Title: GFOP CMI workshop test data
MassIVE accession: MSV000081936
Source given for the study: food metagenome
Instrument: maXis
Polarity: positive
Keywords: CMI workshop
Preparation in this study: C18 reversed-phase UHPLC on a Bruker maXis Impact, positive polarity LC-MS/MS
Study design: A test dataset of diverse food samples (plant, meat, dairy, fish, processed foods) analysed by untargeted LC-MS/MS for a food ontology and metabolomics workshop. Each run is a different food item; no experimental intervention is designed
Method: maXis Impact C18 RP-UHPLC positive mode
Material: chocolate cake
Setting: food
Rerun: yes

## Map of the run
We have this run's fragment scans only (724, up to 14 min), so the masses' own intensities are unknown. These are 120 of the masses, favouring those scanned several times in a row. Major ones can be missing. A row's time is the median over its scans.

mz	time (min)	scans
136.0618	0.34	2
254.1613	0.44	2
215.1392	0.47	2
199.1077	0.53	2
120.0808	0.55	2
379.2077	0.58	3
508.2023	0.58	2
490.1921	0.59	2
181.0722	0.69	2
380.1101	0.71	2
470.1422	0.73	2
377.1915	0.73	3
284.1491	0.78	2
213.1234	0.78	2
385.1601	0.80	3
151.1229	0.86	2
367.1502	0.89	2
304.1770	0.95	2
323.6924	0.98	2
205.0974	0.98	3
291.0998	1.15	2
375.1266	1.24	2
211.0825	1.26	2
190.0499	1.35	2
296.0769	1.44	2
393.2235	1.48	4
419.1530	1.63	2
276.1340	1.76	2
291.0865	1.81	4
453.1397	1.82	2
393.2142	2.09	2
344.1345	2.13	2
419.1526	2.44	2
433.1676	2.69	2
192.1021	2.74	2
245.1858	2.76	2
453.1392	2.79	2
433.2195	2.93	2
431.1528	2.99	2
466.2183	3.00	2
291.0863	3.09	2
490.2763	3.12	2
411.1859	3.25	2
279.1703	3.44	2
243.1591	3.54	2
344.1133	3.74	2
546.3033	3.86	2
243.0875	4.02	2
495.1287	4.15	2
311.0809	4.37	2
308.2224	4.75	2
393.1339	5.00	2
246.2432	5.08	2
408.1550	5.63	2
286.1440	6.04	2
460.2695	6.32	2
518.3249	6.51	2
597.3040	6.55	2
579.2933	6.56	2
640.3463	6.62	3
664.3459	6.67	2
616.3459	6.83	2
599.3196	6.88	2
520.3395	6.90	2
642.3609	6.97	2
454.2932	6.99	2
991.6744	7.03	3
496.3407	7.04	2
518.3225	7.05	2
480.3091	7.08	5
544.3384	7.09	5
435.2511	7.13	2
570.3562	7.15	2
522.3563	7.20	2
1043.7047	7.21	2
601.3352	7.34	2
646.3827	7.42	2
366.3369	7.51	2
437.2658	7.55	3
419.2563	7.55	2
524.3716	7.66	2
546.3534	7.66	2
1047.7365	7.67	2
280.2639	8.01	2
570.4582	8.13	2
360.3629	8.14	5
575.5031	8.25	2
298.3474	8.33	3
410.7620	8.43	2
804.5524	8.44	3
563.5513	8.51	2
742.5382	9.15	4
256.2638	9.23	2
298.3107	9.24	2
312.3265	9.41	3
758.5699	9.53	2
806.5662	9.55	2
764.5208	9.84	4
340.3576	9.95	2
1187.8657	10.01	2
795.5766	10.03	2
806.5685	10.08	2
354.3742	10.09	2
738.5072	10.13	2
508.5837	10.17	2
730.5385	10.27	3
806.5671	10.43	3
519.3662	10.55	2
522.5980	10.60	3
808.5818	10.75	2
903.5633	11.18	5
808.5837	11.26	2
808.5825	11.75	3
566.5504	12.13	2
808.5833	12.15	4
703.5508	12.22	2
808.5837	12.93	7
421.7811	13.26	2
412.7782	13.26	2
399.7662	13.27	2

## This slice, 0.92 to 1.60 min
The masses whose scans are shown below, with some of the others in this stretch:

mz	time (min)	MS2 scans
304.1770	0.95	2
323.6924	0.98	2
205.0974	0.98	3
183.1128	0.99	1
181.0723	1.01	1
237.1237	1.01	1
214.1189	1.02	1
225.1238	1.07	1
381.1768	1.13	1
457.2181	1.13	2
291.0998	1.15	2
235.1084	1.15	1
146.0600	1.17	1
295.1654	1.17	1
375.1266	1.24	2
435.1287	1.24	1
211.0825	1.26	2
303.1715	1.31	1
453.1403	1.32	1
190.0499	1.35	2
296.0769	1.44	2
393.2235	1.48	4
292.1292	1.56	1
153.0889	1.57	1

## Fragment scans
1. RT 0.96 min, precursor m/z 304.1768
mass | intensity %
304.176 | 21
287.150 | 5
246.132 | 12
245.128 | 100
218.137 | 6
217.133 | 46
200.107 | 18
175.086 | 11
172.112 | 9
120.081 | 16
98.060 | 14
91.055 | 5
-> Likely N=C(N)NCCCC1NC(=O)C(Cc2ccccc2)NC1=O or a close isomer (C15H21N5O2, [M+H]+). Confidence 0.79. Likely class: Carboxylic acids and derivatives.
Assigned peaks: m/z 91.055 C7H7+; m/z 98.060 C5H8NO+; m/z 120.081 C8H10N+; m/z 172.112 C12H14N+; m/z 175.086 C10H11N2O+; m/z 200.107 C13H14NO+; m/z 217.133 C13H17N2O+ loss of C2H5N3O; m/z 245.128 C14H17N2O2+ loss of CH5N3; m/z 287.150 C15H19N4O2+ loss of NH3; m/z 304.176 C15H22N5O2+ (precursor)

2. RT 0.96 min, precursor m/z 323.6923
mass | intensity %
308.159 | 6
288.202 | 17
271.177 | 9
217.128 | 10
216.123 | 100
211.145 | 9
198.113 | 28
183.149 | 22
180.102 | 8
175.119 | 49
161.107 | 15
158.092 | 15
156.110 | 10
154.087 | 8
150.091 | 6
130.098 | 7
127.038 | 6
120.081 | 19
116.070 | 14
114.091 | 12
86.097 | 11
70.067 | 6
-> Fragments with one fitting formula: 120.081 C8H10N+, 86.097 C5H12N+.

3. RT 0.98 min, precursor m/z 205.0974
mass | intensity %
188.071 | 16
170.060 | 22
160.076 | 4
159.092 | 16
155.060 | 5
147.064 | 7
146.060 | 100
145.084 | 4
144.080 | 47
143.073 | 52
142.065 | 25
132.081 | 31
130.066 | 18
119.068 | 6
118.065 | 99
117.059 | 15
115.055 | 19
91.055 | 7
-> Level 2: Tryptophan | C11H12N2O2 | [M+H]+ | NC(Cc1c[nH]c2ccccc12)C(=O)O. Class: Indoles and derivatives.
Assigned peaks: m/z 91.055 C7H7+; m/z 115.055 C9H7+ loss of C2H6N2O2; m/z 118.065 C8H8N+ (piece *c1c[nH]c2ccccc12); m/z 130.066 C9H8N+ indolylmethyl (quinolinium); m/z 132.081 C9H10N+ (piece *Cc1c[nH]c2ccccc12); m/z 142.065 C10H8N+ loss of CH5NO2; m/z 143.073 C10H9N+•; m/z 144.080 C10H10N+ loss of CH3NO2; m/z 146.060 C9H8NO+ loss of C2H5NO; m/z 159.092 C10H11N2+ tryptophan immonium; m/z 170.060 C11H8NO+ loss of H2O + NH3; m/z 188.071 C11H10NO2+ loss of NH3

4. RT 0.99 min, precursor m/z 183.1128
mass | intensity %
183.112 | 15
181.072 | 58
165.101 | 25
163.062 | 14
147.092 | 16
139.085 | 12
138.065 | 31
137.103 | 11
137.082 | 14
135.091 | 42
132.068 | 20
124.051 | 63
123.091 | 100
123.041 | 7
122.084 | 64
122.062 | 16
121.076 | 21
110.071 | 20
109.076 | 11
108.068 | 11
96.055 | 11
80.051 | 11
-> Tentative composition C9H15N2O2+. This spectrum alone may not be enough to confirm it. Confidence 0.79.
Chance of each structure for C9H14N2O2 [M+H]+: Cc1cnc(C)c(CC(O)CO)n1 (in silico) 0.04; Cc1cnc(CC(O)CO)c(C)n1 (in silico) 0.03; 3-(5,6-dimethylpyrazin-2-yl)propane-1,2-diol, Cc1ncc(CC(O)CO)nc1C (in silico) 0.03; something else 0.90
Assigned peaks: m/z 108.068 C6H8N2+•; m/z 109.076 C6H9N2+ loss of C3H6O2; m/z 121.076 C7H9N2+ loss of C2H6O2; m/z 122.084 C7H10N2+•; m/z 123.091 C7H11N2+ loss of C2H4O2; m/z 132.068 C8H8N2+•; m/z 135.091 C8H11N2+ loss of CH4O2; m/z 147.092 C9H11N2+ loss of 2 H2O; m/z 183.112 C9H15N2O2+ (precursor)

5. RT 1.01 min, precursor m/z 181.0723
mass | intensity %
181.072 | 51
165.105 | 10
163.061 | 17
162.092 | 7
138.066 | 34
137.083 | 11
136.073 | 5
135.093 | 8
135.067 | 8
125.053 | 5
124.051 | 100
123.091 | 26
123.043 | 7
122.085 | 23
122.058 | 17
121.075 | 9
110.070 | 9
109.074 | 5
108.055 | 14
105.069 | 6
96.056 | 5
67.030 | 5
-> C7H9N4O2+; most likely C7H8N4O2 as [M+H]+. No structure assigned. Confidence 0.98.
Chance of each structure for C7H8N4O2 [M+H]+: Theobromine, Cn1cnc2c1c(=O)[nH]c(=O)n2C 0.11; 1,7-dimethyl-9H-purine-6,8-dione, Cn1cnc2[nH]c(=O)n(C)c2c1=O 0.04; 3,7-dimethyl-9H-purine-6,8-dione, Cn1cnc(=O)c2c1[nH]c(=O)n2C 0.04; something else 0.81
Assigned peaks: m/z 67.030 C3H3N2+; m/z 96.056 C4H6N3+ loss of C3H3NO2; m/z 108.055 C5H6N3+ loss of C2H3NO2; m/z 122.058 C5H6N4+•; m/z 124.051 C5H6N3O+ loss of C2H3NO; m/z 135.067 C6H7N4+ loss of CH2O2; m/z 137.083 C6H9N4+ loss of CO2; m/z 138.066 C6H8N3O+ loss of HNCO; m/z 163.061 C7H7N4O+ loss of H2O; m/z 181.072 C7H9N4O2+ (precursor)

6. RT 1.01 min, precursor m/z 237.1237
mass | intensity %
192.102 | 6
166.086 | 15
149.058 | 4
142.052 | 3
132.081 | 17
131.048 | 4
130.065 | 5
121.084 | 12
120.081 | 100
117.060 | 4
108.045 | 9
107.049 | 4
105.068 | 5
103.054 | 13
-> C12H17N2O3+; most likely C12H16N2O3 as [M+H]+. No structure assigned. Confidence 0.93. Likely class: Carboxylic acids and derivatives.
Chance of each structure for C12H16N2O3 [M+H]+: 2-(ethylcarbamoylamino)-3-phenylpropanoic acid, CCNC(=O)NC(Cc1ccccc1)C(=O)O 0.14; Ala-phe, CC(N)C(=O)NC(Cc1ccccc1)C(=O)O 0.11; beta-Ala-Phe, NCCC(=O)NC(Cc1ccccc1)C(=O)O 0.05; something else 0.70
Assigned peaks: m/z 103.054 C8H7+; m/z 107.049 C7H7O+; m/z 108.045 C6H6NO+; m/z 120.081 C8H10N+; m/z 130.065 C9H8N+; m/z 132.081 C9H10N+; m/z 166.086 C9H12NO2+ loss of C3H5NO; m/z 192.102 C11H14NO2+ loss of CH3NO

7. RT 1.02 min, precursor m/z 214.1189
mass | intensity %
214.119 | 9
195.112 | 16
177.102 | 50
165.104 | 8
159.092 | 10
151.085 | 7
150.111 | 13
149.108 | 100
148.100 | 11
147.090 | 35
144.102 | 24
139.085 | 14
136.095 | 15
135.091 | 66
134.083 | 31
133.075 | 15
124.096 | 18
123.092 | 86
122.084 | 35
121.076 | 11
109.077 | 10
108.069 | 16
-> Tentative composition C9H16N3O3+.

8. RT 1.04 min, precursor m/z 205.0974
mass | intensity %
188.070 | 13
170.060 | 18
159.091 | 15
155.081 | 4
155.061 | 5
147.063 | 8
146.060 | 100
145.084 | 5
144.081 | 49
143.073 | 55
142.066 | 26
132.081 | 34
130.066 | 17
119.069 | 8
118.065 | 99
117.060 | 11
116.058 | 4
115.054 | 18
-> Neutral formula C11H12N2O2 ([M+H]+); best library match Tryptophan, SMILES NC(Cc1c[nH]c2ccccc12)C(=O)O. No standard was run, so an isomer is possible. Belongs to Organoheterocyclic compounds / Indoles and derivatives.
Assigned peaks: m/z 115.054 C9H7+ loss of C2H6N2O2; m/z 118.065 C8H8N+ (piece *c1c[nH]c2ccccc12); m/z 130.066 C9H8N+ indolylmethyl (quinolinium); m/z 132.081 C9H10N+ (piece *Cc1c[nH]c2ccccc12); m/z 142.066 C10H8N+ loss of CH5NO2; m/z 143.073 C10H9N+•; m/z 144.081 C10H10N+ loss of CH3NO2; m/z 146.060 C9H8NO+ loss of C2H5NO; m/z 159.091 C10H11N2+ tryptophan immonium; m/z 170.060 C11H8NO+ loss of H2O + NH3; m/z 188.070 C11H10NO2+ loss of NH3

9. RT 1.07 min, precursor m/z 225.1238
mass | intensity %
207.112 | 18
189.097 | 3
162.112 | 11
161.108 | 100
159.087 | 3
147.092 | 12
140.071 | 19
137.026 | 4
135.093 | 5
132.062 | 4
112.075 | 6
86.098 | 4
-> C11H17N2O3+; most likely C11H16N2O3 as [M+H]+. No structure assigned. Confidence 0.95.
Assigned peaks: m/z 135.093 C8H11N2+ loss of C3H6O3; m/z 140.071 C7H10NO2+ loss of C4H7NO; m/z 147.092 C9H11N2+ loss of C2H6O3; m/z 161.108 C10H13N2+ loss of CH2O2 + H2O; m/z 207.112 C11H15N2O2+ loss of H2O

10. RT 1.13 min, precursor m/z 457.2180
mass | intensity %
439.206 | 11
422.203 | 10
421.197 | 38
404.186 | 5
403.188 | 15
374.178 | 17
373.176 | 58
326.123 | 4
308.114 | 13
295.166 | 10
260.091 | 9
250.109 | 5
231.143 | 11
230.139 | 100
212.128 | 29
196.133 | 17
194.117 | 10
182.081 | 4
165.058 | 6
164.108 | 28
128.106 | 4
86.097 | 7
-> C21H33N2O9+; most likely C21H32N2O9 as [M+H]+. No structure assigned. Confidence 0.96.
Assigned peaks: m/z 86.097 C5H12N+; m/z 164.108 C10H14NO+; m/z 196.133 C11H18NO2+; m/z 212.128 C11H18NO3+; m/z 230.139 C11H20NO4+; m/z 250.109 C13H16NO4+; m/z 295.166 C15H23N2O4+; m/z 308.114 C15H18NO6+; m/z 326.123 C15H20NO7+; m/z 373.176 C20H25N2O5+; m/z 403.188 C21H27N2O6+ loss of 3 H2O; m/z 421.197 C21H29N2O7+ loss of 2 H2O; m/z 439.206 C21H31N2O8+ loss of H2O

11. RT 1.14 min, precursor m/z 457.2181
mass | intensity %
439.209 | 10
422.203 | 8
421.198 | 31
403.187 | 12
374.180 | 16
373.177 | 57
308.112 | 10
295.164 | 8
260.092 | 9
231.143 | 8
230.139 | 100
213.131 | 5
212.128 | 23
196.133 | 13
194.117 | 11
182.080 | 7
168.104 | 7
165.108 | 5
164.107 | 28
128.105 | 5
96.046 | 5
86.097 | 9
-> C21H33N2O9+; most likely C21H32N2O9 as [M+H]+. No structure assigned. Confidence 0.97. Likely class: Carboxylic acids and derivatives.
Assigned peaks: m/z 86.097 C5H12N+; m/z 164.107 C10H14NO+; m/z 194.117 C11H16NO2+; m/z 196.133 C11H18NO2+; m/z 212.128 C11H18NO3+; m/z 230.139 C11H20NO4+; m/z 308.112 C15H18NO6+; m/z 373.177 C20H25N2O5+; m/z 403.187 C21H27N2O6+ loss of 3 H2O; m/z 421.198 C21H29N2O7+ loss of 2 H2O; m/z 439.209 C21H31N2O8+ loss of H2O

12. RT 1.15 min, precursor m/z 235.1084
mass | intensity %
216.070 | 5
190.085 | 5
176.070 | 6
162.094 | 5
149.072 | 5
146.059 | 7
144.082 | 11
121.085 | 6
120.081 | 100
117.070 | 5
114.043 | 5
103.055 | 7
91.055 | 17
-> C12H15N2O3+; most likely C12H14N2O3 as [M+H]+. No structure assigned. Confidence 0.96.
Chance of each structure for C12H14N2O3 [M+H]+: CYCLO(-PHE-SER), O=C1NC(Cc2ccccc2)C(=O)NC1CO 0.43; 6-benzyl-3-hydroxy-3-methylpiperazine-2,5-dione, CC1(O)NC(=O)C(Cc2ccccc2)NC1=O 0.06; NC(CO)C1=NC(Cc2ccccc2)C(=O)O1 (in silico) 0.03; something else 0.48
Assigned peaks: m/z 91.055 C7H7+; m/z 103.055 C8H7+; m/z 117.070 C9H9+; m/z 120.081 C8H10N+; m/z 144.082 C10H10N+ loss of C2H5NO3; m/z 149.072 C8H9N2O+ loss of C4H6O2; m/z 176.070 C10H10NO2+ loss of C2H5NO

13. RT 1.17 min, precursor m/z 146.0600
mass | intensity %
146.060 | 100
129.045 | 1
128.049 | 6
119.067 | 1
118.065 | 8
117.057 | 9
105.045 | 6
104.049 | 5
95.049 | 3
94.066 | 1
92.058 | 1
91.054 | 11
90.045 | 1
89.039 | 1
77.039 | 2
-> Ion formula C9H8NO+; adduct and structure open. Confidence 1.00.
Assigned peaks: m/z 77.039 C6H5+ loss of C3H3NO; m/z 89.039 C7H5+ loss of C2H3NO; m/z 91.054 C7H7+ loss of C2HNO; m/z 104.049 C7H6N+ loss of C2H2O; m/z 117.057 C8H7N+•; m/z 118.065 C8H8N+ loss of CO; m/z 128.049 C9H6N+ loss of H2O; m/z 146.060 C9H8NO+ (precursor)

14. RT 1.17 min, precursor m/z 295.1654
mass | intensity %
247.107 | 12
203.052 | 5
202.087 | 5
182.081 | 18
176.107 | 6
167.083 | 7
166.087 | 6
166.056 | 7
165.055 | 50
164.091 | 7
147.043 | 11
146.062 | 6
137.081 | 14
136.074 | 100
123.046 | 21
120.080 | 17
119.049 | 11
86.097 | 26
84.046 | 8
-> Likely H-Leu-Tyr-OH, CC(C)CC(N)C(=O)NC(Cc1ccc(O)cc1)C(=O)O or a close isomer (C15H22N2O4, [M+H]+). Confidence 0.88. Likely class: Carboxylic acids and derivatives.
Chance of each structure for C15H22N2O4 [M+H]+: H-Leu-Tyr-OH, CC(C)CC(N)C(=O)NC(Cc1ccc(O)cc1)C(=O)O 0.28; Ile-Tyr, CCC(C)C(N)C(=O)NC(Cc1ccc(O)cc1)C(=O)O 0.09; something else 0.63
Assigned peaks: m/z 86.097 C5H12N+; m/z 119.049 C8H7O+; m/z 120.080 C8H10N+; m/z 137.081 C5H13O4+; m/z 164.091 C6H14NO4+; m/z 165.055 C9H9O3+; m/z 166.087 C9H12NO2+; m/z 176.107 C11H14NO+; m/z 182.081 C9H12NO3+; m/z 202.087 C12H12NO2+; m/z 247.107 C13H15N2O3+

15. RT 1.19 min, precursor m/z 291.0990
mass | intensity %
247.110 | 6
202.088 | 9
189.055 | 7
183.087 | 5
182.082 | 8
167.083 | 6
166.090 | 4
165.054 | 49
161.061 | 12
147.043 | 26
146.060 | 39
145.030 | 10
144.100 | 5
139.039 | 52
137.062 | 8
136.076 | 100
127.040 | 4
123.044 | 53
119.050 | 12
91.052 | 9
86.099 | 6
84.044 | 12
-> Fragments with one fitting formula: 139.039 C7H7O3+, 136.076 C8H10NO+.

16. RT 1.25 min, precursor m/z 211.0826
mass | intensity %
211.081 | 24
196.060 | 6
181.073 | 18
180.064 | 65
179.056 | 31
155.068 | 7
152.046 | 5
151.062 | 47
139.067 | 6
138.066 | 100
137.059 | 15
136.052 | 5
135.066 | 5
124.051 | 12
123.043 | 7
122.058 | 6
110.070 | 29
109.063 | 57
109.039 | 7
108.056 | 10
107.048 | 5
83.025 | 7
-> C8H11N4O3+; most likely C8H10N4O3 as [M+H]+. No structure assigned. Confidence 0.99. Likely class: Imidazopyrimidines.
Chance of each structure for C8H10N4O3 [M+H]+: COn1c(=O)c2c(ncn2C)n(C)c1=O (in silico) 0.17; 1-methoxy-3,8-dimethyl-7H-purine-2,6-dione, COn1c(=O)c2[nH]c(C)nc2n(C)c1=O 0.04; 6-methoxy-1,4-dimethylpyrazolo[4,5-d]pyrimidine-5,7-dione, COn1c(=O)c2c(cnn2C)n(C)c1=O 0.04; 6-methoxy-2,4-dimethylpyrazolo[4,3-d]pyrimidine-5,7-dione, COn1c(=O)c2nn(C)cc2n(C)c1=O 0.03; something else 0.72
Assigned peaks: m/z 83.025 C3H3N2O+; m/z 108.056 C5H6N3+; m/z 109.039 C5H5N2O+; m/z 109.063 C5H7N3+•; m/z 110.070 C5H8N3+; m/z 124.051 C5H6N3O+ loss of C3H5NO2; m/z 135.066 C6H7N4+ loss of C2H4O3; m/z 137.059 C6H7N3O+•; m/z 138.066 C6H8N3O+ loss of C2H3NO2; m/z 151.062 C6H7N4O+ loss of C2H4O2; m/z 152.046 C6H6N3O2+ loss of C2H5NO; m/z 179.056 C7H7N4O2+ loss of CH4O; m/z 180.064 C7H8N4O2+•; m/z 181.073 C7H9N4O2+ loss of CH2O; m/z 211.081 C8H11N4O3+ (precursor)

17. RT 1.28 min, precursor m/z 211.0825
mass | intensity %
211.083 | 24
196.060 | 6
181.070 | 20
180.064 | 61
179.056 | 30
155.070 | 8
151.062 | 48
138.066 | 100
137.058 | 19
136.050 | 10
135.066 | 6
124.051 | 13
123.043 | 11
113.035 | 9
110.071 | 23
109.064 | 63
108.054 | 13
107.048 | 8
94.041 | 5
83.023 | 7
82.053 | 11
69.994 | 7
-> Ion formula C8H11N4O3+; adduct and structure open. Confidence 0.99. Likely class: Imidazopyrimidines.
Assigned peaks: m/z 83.023 C3H3N2O+; m/z 94.041 C4H4N3+; m/z 109.064 C5H7N3+•; m/z 110.071 C5H8N3+; m/z 113.035 C4H5N2O2+ loss of C4H6N2O; m/z 123.043 C5H5N3O+•; m/z 124.051 C5H6N3O+ loss of C3H5NO2; m/z 135.066 C6H7N4+ loss of C2H4O3; m/z 137.058 C6H7N3O+•; m/z 138.066 C6H8N3O+ loss of C2H3NO2; m/z 151.062 C6H7N4O+ loss of C2H4O2; m/z 179.056 C7H7N4O2+ loss of CH4O; m/z 180.064 C7H8N4O2+•; m/z 211.083 C8H11N4O3+ (precursor)

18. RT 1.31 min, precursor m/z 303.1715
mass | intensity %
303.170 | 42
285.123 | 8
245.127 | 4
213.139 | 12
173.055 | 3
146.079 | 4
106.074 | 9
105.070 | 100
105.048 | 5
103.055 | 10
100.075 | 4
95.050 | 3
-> Ranked ion formulas (unconfirmed): C17H23N2O3+ 0.22. Fragments with one fitting formula: 105.070 C8H9+.

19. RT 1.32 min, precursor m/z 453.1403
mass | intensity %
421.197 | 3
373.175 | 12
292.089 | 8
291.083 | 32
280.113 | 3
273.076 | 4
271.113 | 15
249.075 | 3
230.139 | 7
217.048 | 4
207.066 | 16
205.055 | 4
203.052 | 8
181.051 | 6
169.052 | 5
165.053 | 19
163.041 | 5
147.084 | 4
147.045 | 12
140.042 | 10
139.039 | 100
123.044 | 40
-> Tentative composition C21H25O11+. This ion alone may not settle the call. Confidence 0.54.
Assigned peaks: m/z 123.044 C7H7O2+; m/z 139.039 C7H7O3+; m/z 147.045 C9H7O2+; m/z 207.066 C11H11O4+; m/z 271.113 C20H15O+; m/z 273.076 C15H13O5+

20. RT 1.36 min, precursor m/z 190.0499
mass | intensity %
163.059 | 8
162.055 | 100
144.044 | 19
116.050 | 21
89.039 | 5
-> Putatively Kynurenic acid (C10H7NO3, [M+H]+): O=c1cc(C(=O)O)[nH]c2ccccc12 Could also be 1-oxo-1,2-dihydroisoquinoline-3-carboxylic acid (O=C(O)c1cc2ccccc2c(=O)[nH]1). (Organoheterocyclic compounds / Quinolines and derivatives).
Assigned peaks: m/z 89.039 C7H5+; m/z 116.050 C8H6N+ loss of C2H2O3; m/z 144.044 C9H6NO+ loss of CH2O2; m/z 162.055 C9H8NO2+ loss of CO

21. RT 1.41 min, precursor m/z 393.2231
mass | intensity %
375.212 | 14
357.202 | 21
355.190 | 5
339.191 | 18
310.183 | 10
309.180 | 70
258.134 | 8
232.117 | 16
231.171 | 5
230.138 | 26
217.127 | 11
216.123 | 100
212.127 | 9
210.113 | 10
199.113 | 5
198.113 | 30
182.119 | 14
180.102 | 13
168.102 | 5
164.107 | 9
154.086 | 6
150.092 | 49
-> C17H33N2O8+; most likely C17H32N2O8 as [M+H]+. No structure assigned. Confidence 0.98. Likely class: Carboxylic acids and derivatives.
Assigned peaks: m/z 150.092 C9H12NO+; m/z 154.086 C8H12NO2+; m/z 164.107 C10H14NO+; m/z 168.102 C9H14NO2+; m/z 180.102 C10H14NO2+; m/z 182.119 C10H16NO2+; m/z 198.113 C10H16NO3+; m/z 199.113 C14H15O+; m/z 210.113 C11H16NO3+; m/z 216.123 C10H18NO4+; m/z 230.138 C11H20NO4+; m/z 231.171 C11H23N2O3+; m/z 258.134 C12H20NO5+; m/z 309.180 C16H25N2O4+; m/z 339.191 C17H27N2O5+ loss of 3 H2O; m/z 357.202 C17H29N2O6+ loss of 2 H2O; m/z 375.212 C17H31N2O7+ loss of H2O

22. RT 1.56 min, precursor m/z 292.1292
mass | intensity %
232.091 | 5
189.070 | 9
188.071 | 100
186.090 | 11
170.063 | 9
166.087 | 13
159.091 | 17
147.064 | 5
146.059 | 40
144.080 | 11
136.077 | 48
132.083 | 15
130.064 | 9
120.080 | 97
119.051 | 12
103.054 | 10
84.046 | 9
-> Fragments with one fitting formula: 166.087 C9H12NO2+, 120.080 C8H10N+, 103.054 C8H7+.

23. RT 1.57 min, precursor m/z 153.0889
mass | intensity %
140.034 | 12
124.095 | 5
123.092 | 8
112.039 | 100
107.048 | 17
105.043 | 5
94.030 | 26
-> Mass differences fit C2H6O to 107.048. Fragments with one fitting formula: 123.092 C7H11N2+.

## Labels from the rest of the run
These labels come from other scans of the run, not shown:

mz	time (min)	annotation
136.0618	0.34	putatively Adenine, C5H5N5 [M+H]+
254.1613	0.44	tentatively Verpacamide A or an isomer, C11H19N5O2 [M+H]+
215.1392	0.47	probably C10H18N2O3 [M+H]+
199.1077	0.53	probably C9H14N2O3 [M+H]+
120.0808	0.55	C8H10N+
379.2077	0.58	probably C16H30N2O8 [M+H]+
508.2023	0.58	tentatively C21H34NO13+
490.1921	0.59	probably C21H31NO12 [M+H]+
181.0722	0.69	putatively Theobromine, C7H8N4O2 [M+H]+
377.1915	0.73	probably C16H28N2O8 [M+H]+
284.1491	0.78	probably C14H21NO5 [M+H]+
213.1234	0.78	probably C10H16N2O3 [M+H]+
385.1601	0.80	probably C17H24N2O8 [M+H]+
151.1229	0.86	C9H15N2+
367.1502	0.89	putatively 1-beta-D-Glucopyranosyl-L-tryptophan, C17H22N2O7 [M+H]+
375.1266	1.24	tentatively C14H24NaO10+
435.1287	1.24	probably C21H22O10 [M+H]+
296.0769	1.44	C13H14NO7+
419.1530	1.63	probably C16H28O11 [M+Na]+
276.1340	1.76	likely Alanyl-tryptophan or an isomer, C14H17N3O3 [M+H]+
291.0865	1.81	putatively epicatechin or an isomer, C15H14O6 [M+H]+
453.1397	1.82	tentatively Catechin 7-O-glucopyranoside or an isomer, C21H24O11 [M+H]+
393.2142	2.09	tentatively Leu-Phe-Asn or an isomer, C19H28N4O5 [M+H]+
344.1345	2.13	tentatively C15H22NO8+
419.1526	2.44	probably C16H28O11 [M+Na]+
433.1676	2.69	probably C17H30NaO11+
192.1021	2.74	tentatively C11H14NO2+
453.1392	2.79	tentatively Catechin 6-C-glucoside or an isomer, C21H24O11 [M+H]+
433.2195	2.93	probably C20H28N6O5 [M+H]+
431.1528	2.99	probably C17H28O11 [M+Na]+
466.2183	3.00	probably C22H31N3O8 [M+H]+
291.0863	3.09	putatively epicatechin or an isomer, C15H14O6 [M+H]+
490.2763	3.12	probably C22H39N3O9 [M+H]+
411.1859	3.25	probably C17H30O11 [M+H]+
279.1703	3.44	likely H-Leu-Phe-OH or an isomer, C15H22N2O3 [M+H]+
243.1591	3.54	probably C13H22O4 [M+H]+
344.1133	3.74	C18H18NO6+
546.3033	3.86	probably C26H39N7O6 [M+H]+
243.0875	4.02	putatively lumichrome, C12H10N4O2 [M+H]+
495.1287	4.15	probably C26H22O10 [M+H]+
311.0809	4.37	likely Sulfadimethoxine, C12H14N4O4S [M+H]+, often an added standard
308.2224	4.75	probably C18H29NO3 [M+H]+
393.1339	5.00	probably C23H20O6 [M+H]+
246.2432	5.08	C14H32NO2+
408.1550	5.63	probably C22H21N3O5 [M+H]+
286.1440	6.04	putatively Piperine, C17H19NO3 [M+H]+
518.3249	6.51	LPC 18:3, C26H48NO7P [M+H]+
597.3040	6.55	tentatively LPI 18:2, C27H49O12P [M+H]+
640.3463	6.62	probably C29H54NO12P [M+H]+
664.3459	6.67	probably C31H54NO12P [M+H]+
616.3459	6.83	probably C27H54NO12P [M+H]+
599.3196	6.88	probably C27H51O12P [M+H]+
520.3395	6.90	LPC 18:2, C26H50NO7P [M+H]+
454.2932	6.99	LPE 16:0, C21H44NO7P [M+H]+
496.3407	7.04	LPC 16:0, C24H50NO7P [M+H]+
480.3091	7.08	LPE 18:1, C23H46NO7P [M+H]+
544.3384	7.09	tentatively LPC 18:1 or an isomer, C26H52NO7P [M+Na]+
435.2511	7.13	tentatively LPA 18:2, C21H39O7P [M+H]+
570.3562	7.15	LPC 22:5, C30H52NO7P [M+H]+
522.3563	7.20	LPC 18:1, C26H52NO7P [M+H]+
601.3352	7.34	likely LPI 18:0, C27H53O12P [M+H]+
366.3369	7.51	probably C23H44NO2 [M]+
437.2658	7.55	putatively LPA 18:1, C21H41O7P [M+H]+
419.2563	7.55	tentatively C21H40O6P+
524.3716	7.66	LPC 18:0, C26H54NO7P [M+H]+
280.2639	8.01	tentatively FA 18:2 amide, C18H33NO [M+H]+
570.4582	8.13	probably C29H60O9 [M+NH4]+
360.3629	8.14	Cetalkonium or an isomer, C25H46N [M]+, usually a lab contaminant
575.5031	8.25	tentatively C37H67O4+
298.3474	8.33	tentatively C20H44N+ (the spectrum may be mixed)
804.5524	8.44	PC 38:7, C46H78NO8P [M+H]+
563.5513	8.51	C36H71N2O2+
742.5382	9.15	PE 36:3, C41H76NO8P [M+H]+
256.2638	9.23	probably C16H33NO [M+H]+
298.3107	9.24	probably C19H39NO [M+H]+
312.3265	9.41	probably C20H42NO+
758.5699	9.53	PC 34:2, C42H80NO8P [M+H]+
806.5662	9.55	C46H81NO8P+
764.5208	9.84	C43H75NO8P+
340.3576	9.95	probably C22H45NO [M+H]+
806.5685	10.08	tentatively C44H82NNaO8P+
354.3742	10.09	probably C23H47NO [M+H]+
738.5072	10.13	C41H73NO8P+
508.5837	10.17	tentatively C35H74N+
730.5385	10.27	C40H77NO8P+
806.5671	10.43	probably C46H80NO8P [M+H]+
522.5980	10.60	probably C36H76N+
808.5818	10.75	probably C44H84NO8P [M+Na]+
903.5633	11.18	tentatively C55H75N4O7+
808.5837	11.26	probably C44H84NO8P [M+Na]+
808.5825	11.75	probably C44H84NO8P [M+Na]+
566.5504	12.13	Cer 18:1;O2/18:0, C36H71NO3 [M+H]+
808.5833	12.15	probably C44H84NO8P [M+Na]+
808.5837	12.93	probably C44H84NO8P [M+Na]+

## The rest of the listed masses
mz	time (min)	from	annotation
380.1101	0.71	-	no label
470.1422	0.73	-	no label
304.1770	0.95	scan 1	likely N=C(N)NCCCC1NC(=O)C(Cc2ccccc2)NC1=O or an isomer, C15H21N5O2 [M+H]+
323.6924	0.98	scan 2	no label
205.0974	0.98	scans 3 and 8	putatively Tryptophan, C11H12N2O2 [M+H]+
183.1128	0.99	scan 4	tentatively C9H15N2O2+
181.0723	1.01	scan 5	probably C7H8N4O2 [M+H]+
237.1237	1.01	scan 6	probably C12H16N2O3 [M+H]+
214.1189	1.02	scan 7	tentatively C9H16N3O3+
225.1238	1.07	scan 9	probably C11H16N2O3 [M+H]+
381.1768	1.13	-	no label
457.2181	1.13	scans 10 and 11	probably C21H32N2O9 [M+H]+
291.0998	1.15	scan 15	no label
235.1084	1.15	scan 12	probably C12H14N2O3 [M+H]+
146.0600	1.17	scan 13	C9H8NO+
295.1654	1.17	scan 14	likely H-Leu-Tyr-OH or an isomer, C15H22N2O4 [M+H]+
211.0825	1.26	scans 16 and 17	probably C8H10N4O3 [M+H]+
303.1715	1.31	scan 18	no label
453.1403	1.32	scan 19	tentatively C21H25O11+
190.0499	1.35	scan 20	putatively Kynurenic acid or an isomer, C10H7NO3 [M+H]+
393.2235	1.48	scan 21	probably C17H32N2O8 [M+H]+
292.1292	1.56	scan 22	no label
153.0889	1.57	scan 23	no label
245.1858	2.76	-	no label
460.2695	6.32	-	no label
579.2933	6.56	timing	probably [M+H-H2O]+ of the molecule that gives 597.3040 (tentatively LPI 18:2)
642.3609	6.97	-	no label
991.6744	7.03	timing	probably [2M+H]+ of the molecule that gives 496.3407 (LPC 16:0)
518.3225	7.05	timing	probably [M+Na]+ of the molecule that gives 496.3407 (LPC 16:0)
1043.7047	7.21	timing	probably [2M+H]+ of the molecule that gives 522.3563 (LPC 18:1)
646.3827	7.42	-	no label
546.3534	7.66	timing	probably [M+Na]+ of the molecule that gives 524.3716 (LPC 18:0)
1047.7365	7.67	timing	probably [2M+H]+ of the molecule that gives 524.3716 (LPC 18:0)
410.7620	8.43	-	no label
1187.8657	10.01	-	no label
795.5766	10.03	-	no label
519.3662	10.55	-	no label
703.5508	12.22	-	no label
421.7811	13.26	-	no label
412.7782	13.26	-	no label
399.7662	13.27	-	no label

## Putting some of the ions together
- At 6.55 min, 2 masses probably come from one molecule, tentatively LPI 18:2 (C27H49O12P): 597.3040 [M+H]+ and 579.2933 [M+H-H2O]+.
- At 7.04 min, 3 masses probably come from one molecule, LPC 16:0 (C24H50NO7P): 496.3407 [M+H]+, 518.3225 [M+Na]+ and 991.6744 [2M+H]+.
- At 7.20 min, 2 masses probably come from one molecule, LPC 18:1 (C26H52NO7P): 522.3563 [M+H]+ and 1043.7047 [2M+H]+.
- At 7.66 min, 3 masses probably come from one molecule, LPC 18:0 (C26H54NO7P): 524.3716 [M+H]+, 546.3534 [M+Na]+ and 1047.7365 [2M+H]+.